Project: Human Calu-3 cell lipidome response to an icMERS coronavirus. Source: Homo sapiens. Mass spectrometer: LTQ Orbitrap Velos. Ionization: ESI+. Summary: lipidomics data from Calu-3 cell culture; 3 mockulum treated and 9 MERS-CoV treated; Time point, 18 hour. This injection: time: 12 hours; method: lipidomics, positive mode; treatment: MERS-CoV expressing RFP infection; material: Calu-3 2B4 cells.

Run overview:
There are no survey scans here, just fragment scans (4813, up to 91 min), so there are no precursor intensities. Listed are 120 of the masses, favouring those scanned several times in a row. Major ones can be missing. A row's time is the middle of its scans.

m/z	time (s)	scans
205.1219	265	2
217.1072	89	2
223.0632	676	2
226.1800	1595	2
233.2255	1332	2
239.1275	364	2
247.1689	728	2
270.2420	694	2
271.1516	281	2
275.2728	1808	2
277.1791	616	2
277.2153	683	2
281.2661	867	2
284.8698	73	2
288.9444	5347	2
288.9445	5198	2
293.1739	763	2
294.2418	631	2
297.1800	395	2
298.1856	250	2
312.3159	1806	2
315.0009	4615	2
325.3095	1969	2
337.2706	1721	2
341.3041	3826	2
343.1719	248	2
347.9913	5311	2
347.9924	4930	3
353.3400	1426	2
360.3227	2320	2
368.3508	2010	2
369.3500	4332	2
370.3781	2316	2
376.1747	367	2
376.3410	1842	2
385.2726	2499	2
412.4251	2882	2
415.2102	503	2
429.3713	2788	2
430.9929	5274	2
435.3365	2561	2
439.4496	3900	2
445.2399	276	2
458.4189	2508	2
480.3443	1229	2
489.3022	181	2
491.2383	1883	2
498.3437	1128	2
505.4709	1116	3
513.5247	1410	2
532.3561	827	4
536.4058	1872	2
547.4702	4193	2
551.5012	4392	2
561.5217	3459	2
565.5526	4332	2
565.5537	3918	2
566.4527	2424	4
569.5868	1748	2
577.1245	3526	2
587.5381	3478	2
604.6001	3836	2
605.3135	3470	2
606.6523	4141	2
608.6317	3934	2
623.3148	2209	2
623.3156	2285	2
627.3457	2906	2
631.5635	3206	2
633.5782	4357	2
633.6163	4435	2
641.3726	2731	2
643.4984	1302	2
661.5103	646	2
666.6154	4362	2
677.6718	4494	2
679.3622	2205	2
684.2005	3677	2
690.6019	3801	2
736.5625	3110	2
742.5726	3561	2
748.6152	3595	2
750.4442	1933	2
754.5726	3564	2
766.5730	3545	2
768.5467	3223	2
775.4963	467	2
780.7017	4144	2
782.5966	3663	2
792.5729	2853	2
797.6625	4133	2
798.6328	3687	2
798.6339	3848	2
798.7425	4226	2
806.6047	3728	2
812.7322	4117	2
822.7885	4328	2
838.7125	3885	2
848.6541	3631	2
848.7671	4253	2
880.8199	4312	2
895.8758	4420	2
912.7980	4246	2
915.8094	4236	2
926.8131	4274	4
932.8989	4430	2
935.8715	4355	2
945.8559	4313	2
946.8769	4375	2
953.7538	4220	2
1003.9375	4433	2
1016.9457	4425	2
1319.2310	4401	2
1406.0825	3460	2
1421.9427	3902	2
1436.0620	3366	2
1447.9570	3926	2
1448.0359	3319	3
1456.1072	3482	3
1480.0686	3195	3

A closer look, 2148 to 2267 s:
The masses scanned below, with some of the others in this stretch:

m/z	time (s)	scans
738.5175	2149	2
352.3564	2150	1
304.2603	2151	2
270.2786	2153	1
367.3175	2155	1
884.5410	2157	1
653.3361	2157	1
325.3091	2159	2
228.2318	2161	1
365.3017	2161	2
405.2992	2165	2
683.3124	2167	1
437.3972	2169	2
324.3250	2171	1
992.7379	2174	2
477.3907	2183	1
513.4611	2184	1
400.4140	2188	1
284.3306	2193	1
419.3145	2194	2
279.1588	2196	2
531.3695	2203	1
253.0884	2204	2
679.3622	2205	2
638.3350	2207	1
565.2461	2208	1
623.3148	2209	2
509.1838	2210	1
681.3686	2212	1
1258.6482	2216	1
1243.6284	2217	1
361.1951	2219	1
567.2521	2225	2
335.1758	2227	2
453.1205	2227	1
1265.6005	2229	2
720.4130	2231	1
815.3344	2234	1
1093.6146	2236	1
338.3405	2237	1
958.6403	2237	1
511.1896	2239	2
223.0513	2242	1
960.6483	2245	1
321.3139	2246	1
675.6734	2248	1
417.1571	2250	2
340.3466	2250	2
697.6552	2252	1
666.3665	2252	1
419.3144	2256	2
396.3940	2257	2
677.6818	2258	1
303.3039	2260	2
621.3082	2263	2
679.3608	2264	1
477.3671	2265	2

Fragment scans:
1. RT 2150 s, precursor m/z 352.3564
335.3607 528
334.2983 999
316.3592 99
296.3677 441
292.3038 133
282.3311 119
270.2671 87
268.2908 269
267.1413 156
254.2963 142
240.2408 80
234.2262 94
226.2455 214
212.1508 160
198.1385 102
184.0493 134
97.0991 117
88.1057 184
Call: Ion formula C23H46NO+; adduct and structure open. Another ion of the same compound would help confirm this.

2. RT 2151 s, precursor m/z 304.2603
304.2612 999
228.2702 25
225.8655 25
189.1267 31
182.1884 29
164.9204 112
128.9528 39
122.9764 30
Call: Ion formula probably C18H35NNaO+. Another ion of the same compound would help confirm this.

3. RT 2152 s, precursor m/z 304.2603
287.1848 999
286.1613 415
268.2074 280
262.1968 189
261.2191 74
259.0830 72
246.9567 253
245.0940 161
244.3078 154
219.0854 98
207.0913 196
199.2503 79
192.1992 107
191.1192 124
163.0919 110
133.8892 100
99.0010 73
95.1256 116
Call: Ion formula C18H35NNaO+; adduct and structure open. Another ion of the same compound would help confirm this. Some main peaks are unassigned, so the spectrum may be mixed.

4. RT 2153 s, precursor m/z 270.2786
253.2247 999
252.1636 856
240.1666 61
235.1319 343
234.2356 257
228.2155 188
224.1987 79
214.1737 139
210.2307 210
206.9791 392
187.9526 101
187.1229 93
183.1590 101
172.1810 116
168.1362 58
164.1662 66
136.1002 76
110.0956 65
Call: Ion formula probably C17H36NO+. A better scan would help confirm this. Some main peaks are unassigned, so the spectrum may be mixed.

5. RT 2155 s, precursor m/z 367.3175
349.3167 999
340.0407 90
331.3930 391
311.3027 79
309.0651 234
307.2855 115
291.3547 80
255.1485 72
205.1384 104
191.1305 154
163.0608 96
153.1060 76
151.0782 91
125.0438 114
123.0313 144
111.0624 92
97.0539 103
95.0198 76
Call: Ion formula probably C21H44NaO3+. Another ion of the same compound would help confirm this. Some main peaks are unassigned, so the spectrum may be mixed.

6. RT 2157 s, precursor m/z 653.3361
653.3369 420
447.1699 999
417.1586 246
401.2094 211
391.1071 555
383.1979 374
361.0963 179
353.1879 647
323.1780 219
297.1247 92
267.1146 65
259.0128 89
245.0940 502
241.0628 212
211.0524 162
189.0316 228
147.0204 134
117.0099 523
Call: Ion formula probably C34H55O8P2+. Confidence 0.57.
Peak formulas, by exact mass:
  m/z 147.0204 C5H8O3P+
  m/z 189.0316 C7H10O4P+
  m/z 211.0524 C10H12O3P+
  m/z 241.0628 C11H14O4P+
  m/z 245.0940 C11H18O4P+
  m/z 259.0128 C6H13O7P2+
  m/z 267.1146 C14H20O3P+
  m/z 297.1247 C15H22O4P+
  m/z 353.1879 C19H30O4P+
  m/z 361.0963 C15H23O6P2+
  m/z 383.1979 C20H32O5P+
  m/z 391.1071 C16H25O7P2+
  m/z 417.1586 C19H31O6P2+
  m/z 447.1699 C20H33O7P2+
  m/z 653.3369 C34H55O8P2+ precursor

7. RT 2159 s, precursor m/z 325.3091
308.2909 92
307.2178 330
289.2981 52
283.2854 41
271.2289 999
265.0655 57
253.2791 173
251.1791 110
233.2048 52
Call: Ion formula C21H41O2+; adduct and structure open. A better scan would help confirm this. Some main peaks are unassigned, so the spectrum may be mixed.

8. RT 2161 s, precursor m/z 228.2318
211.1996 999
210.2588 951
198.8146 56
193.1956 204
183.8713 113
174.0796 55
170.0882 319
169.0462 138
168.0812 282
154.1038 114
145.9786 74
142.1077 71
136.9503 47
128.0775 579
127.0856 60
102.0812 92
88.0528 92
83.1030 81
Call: Ion formula probably C14H30NO+. A better scan would help confirm this. Some main peaks are unassigned, so the spectrum may be mixed.

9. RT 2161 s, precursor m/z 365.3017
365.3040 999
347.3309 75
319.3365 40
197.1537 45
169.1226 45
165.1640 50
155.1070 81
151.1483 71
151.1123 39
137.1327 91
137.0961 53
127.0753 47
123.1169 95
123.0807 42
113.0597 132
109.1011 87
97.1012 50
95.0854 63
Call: Ion formula probably C21H42NaO3+. Another ion of the same compound would help confirm this. Confidence 0.64.
Peak formulas, by exact mass:
  m/z 95.0854 C7H11+
  m/z 97.1012 C7H13+
  m/z 109.1011 C8H13+
  m/z 113.0597 C6H9O2+
  m/z 123.0807 C8H11O+
  m/z 123.1169 C9H15+
  m/z 127.0753 C7H11O2+
  m/z 137.0961 C9H13O+
  m/z 137.1327 C10H17+
  m/z 151.1123 C10H15O+
  m/z 151.1483 C11H19+
  m/z 155.1070 C9H15O2+
  m/z 165.1640 C12H21+
  m/z 169.1226 C10H17O2+
  m/z 197.1537 C12H21O2+
  m/z 365.3040 C21H42NaO3+ precursor

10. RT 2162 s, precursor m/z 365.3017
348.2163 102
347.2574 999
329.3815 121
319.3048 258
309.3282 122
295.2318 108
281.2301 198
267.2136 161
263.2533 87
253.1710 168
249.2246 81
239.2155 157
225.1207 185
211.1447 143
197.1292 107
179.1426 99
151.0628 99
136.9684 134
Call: Ion formula probably C21H42NaO3+. Another ion of the same compound would help confirm this. Some main peaks are unassigned, so the spectrum may be mixed.

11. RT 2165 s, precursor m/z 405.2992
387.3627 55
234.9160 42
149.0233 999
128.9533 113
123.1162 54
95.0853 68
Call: Ion formula probably C25H41O4+. Confidence 0.73. Likely class: Benzene and substituted derivatives. A better scan would help confirm this.
Peak formulas, by exact mass:
  m/z 95.0853 C7H11+
  m/z 123.1162 C9H15+
  m/z 149.0233 C8H5O3+

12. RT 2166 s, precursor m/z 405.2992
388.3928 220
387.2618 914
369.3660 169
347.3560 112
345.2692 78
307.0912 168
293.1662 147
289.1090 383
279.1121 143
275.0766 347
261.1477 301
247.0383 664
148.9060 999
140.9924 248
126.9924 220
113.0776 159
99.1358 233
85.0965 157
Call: Ion formula probably C25H41O4+. A better scan would help confirm this. Some main peaks are unassigned, so the spectrum may be mixed.

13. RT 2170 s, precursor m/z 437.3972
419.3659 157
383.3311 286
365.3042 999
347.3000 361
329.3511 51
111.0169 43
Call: Ion formula probably C28H53O3+. A better scan would help confirm this. Confidence 0.71.
Peak formulas, by exact mass:
  m/z 365.3042 C23H41O3+

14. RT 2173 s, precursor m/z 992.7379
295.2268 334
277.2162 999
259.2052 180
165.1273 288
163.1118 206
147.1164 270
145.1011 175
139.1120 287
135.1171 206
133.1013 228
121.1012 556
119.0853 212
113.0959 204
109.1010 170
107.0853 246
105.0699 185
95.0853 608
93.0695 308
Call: Ion formula probably C57H102NO12+.
Peak formulas, by exact mass:
  m/z 93.0695 C7H9+
  m/z 95.0853 C7H11+
  m/z 105.0699 C8H9+
  m/z 107.0853 C8H11+
  m/z 109.1010 C8H13+
  m/z 113.0959 C7H13O+
  m/z 119.0853 C9H11+
  m/z 121.1012 C9H13+
  m/z 133.1013 C10H13+
  m/z 135.1171 C10H15+
  m/z 139.1120 C9H15O+
  m/z 145.1011 C11H13+
  m/z 147.1164 C11H15+
  m/z 163.1118 C11H15O+
  m/z 165.1273 C11H17O+
  m/z 259.2052 C18H27O+
  m/z 277.2162 C18H29O2+
  m/z 295.2268 C18H31O3+

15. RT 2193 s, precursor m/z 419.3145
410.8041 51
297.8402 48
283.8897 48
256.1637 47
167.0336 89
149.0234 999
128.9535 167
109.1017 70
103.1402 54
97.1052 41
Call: C26H43O4+; most likely C26H42O4 as [M+H]+. No structure assigned. Confidence 0.75. Likely class: Benzene and substituted derivatives. A better scan would help confirm this.
Peak formulas, by exact mass:
  m/z 109.1017 C8H13+
  m/z 149.0234 C8H5O3+
  m/z 167.0336 C8H7O4+
Possible structures for C26H42O4 [M+H]+ (probability):
  Diisononyl phthalate, CC(C)CCCCCCOC(=O)c1ccccc1C(=O)OCCCCCCC(C)C (0.08)
  Octyl decyl phthalate, CCCCCCCCCCOC(=O)c1ccccc1C(=O)OCCCCCCCC (0.05)
  Dinonyl phthalate, CCCCCCCCCOC(=O)c1ccccc1C(=O)OCCCCCCCCC (0.04)
  other (0.83)

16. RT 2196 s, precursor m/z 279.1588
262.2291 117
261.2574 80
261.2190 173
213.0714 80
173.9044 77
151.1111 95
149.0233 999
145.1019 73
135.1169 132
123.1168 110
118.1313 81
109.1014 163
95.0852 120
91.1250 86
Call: C16H23O4+; most likely C16H22O4 as [M+H]+. No structure assigned. Confidence 0.91. Likely class: Benzene and substituted derivatives.
Peak formulas, by exact mass:
  m/z 95.0852 C7H11+
  m/z 109.1014 C8H13+
  m/z 123.1168 C9H15+
  m/z 135.1169 C10H15+
  m/z 145.1019 C11H13+
  m/z 149.0233 C8H5O3+
  m/z 151.1111 C10H15O+

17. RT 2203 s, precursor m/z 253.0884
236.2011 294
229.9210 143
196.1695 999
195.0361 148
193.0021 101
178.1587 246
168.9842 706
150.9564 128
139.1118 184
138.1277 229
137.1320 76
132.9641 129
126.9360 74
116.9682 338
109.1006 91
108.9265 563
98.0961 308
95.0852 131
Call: Small ions: 139.1118 C9H15O+, 109.1006 C8H13+, 95.0852 C7H11+.

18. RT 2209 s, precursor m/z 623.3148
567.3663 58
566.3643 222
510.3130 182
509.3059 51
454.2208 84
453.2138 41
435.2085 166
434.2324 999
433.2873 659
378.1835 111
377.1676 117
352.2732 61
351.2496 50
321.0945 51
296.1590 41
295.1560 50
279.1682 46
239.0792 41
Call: Ion formula probably C33H51O7P2+. The selected precursor is its M+2 isotope peak.

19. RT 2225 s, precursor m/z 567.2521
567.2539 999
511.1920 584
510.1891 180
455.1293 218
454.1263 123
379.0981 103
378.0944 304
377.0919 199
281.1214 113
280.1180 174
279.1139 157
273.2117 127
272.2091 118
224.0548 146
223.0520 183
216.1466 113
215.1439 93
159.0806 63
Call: Losses from the precursor: C4H8 to 511.1920.

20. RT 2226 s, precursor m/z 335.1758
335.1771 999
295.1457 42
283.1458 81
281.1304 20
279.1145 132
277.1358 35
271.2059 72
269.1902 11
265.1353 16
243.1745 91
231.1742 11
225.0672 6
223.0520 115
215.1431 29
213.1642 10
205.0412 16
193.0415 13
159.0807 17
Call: Ranked ion formulas (unconfirmed): C20H28ClO2+ 0.37. Losses from the precursor: C4H8 to 279.1145.

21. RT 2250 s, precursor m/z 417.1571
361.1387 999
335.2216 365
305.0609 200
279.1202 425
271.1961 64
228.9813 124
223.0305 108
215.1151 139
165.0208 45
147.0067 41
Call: Ion formula probably C19H31O6P2+. A better scan would help confirm this. Some main peaks are unassigned, so the spectrum may be mixed.

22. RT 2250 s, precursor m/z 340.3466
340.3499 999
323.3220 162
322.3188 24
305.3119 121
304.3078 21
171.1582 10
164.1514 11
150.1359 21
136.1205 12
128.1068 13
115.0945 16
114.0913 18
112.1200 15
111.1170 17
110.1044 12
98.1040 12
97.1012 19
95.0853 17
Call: Losses from the precursor: NH3 to 323.3220, H2O + NH3 to 305.3119. Small ions: 111.1170 C8H15+, 97.1012 C7H13+, 95.0853 C7H11+.

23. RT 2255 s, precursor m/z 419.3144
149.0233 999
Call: C26H43O4+; most likely C26H42O4 as [M+H]+. No structure assigned. Confidence 0.72. Likely class: Benzene and substituted derivatives.
Peak formulas, by exact mass:
  m/z 149.0233 C8H5O3+
Possible structures for C26H42O4 [M+H]+ (probability):
  Diisononyl phthalate, CC(C)CCCCCCOC(=O)c1ccccc1C(=O)OCCCCCCC(C)C (0.13)
  Dinonyl phthalate, CCCCCCCCCOC(=O)c1ccccc1C(=O)OCCCCCCCCC (0.08)
  Octyl decyl phthalate, CCCCCCCCCCOC(=O)c1ccccc1C(=O)OCCCCCCCC (0.07)
  bis(2-ethylheptyl) benzene-1,2-dicarboxylate, CCCCCC(CC)COC(=O)c1ccccc1C(=O)OCC(CC)CCCCC (0.04)
  2-(16-methylheptadecan-7-yloxycarbonyl)benzoic acid, CCCCCCC(CCCCCCCCC(C)C)OC(=O)c1ccccc1C(=O)O (0.04)
  other (0.64)

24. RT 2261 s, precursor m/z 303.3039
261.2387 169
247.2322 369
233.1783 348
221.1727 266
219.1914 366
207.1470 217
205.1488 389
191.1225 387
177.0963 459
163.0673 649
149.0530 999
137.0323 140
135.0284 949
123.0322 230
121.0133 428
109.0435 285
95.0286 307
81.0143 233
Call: Ion formula C22H39+; adduct and structure open. A better scan would help confirm this. Some main peaks are unassigned, so the spectrum may be mixed.

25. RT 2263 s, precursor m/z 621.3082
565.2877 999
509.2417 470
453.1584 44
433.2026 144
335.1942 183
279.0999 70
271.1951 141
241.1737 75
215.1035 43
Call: C33H51O7P2+; most likely C33H50O7P2 as [M+H]+. No structure assigned. Confidence 0.89. Likely class: Benzene and substituted derivatives. A better scan would help confirm this.
Peak formulas, by exact mass:
  m/z 453.1584 C22H31O6P2+
  m/z 565.2877 C30H47O6P2+
Possible structures for C33H50O7P2 [M+H]+ (probability):
  CC(C)(C)c1ccc(OP2OCC3(CO2)COP(=O)(Oc2ccc(C(C)(C)C)cc2C(C)(C)C)OC3)c(C(C)(C)C)c1 (0.29)
  CC(C)(C)c1ccc(OP2(=O)OCC3(CO2)COP(=O)(c2ccc(C(C)(C)C)cc2C(C)(C)C)OC3)c(C(C)(C)C)c1 (in silico) (0.03)
  other (0.68)

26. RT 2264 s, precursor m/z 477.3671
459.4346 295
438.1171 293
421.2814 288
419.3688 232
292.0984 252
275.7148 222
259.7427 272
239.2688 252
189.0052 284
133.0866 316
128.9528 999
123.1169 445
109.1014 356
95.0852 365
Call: Small ions: 133.0866 C6H13O3+, 123.1169 C9H15+, 109.1014 C8H13+, 95.0852 C7H11+. Possible markers: 133.0866 (polyethylene glycol unit).

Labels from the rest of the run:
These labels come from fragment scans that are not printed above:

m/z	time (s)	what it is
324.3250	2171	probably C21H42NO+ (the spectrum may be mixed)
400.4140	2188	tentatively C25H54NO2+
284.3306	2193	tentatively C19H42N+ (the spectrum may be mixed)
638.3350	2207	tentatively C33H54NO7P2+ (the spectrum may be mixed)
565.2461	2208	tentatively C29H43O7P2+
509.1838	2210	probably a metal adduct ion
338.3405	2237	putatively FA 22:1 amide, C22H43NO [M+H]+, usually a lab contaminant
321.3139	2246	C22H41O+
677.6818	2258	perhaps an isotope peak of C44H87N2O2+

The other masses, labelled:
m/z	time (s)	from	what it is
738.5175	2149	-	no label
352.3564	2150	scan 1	probably C23H46NO+
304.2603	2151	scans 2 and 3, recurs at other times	tentatively C18H35NNaO+ (perhaps background, or a peak's tail)
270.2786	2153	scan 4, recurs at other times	tentatively C17H36NO+ (the spectrum may be mixed) (perhaps background, or a peak's tail)
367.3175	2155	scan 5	tentatively C21H44NaO3+ (the spectrum may be mixed)
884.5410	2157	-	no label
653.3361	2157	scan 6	tentatively C34H55O8P2+
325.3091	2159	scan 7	probably C21H41O2+ (the spectrum may be mixed)
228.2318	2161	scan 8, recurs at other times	tentatively C14H30NO+ (the spectrum may be mixed) (perhaps background, or a peak's tail)
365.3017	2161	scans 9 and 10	tentatively C21H42NaO3+
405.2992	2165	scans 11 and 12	tentatively C25H41O4+
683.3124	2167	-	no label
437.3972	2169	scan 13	tentatively C28H53O3+
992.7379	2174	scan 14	tentatively C57H102NO12+
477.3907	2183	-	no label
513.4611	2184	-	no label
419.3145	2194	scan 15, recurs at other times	probably C26H42O4 [M+H]+ (perhaps background, or a peak's tail)
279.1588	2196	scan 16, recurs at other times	probably C16H22O4 [M+H]+ (perhaps background, or a peak's tail)
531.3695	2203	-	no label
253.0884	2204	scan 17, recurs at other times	no label (perhaps background, or a peak's tail)
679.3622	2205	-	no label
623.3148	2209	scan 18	perhaps an isotope peak of C33H51O7P2+
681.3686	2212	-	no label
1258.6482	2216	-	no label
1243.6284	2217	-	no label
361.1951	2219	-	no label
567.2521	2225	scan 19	no label
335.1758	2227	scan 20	no label
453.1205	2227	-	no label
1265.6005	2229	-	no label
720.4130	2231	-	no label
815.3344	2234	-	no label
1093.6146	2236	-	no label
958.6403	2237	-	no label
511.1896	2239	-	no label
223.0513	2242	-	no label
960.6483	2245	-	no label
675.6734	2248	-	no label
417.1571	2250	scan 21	tentatively C19H31O6P2+ (the spectrum may be mixed)
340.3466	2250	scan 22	no label
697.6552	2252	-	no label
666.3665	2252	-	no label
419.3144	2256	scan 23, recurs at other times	probably C26H42O4 [M+H]+ (perhaps background, or a peak's tail)
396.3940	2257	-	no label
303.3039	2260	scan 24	probably C22H39+ (the spectrum may be mixed)
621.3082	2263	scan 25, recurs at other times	probably C33H50O7P2 [M+H]+ (perhaps background, or a peak's tail)
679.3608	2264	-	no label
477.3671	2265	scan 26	no label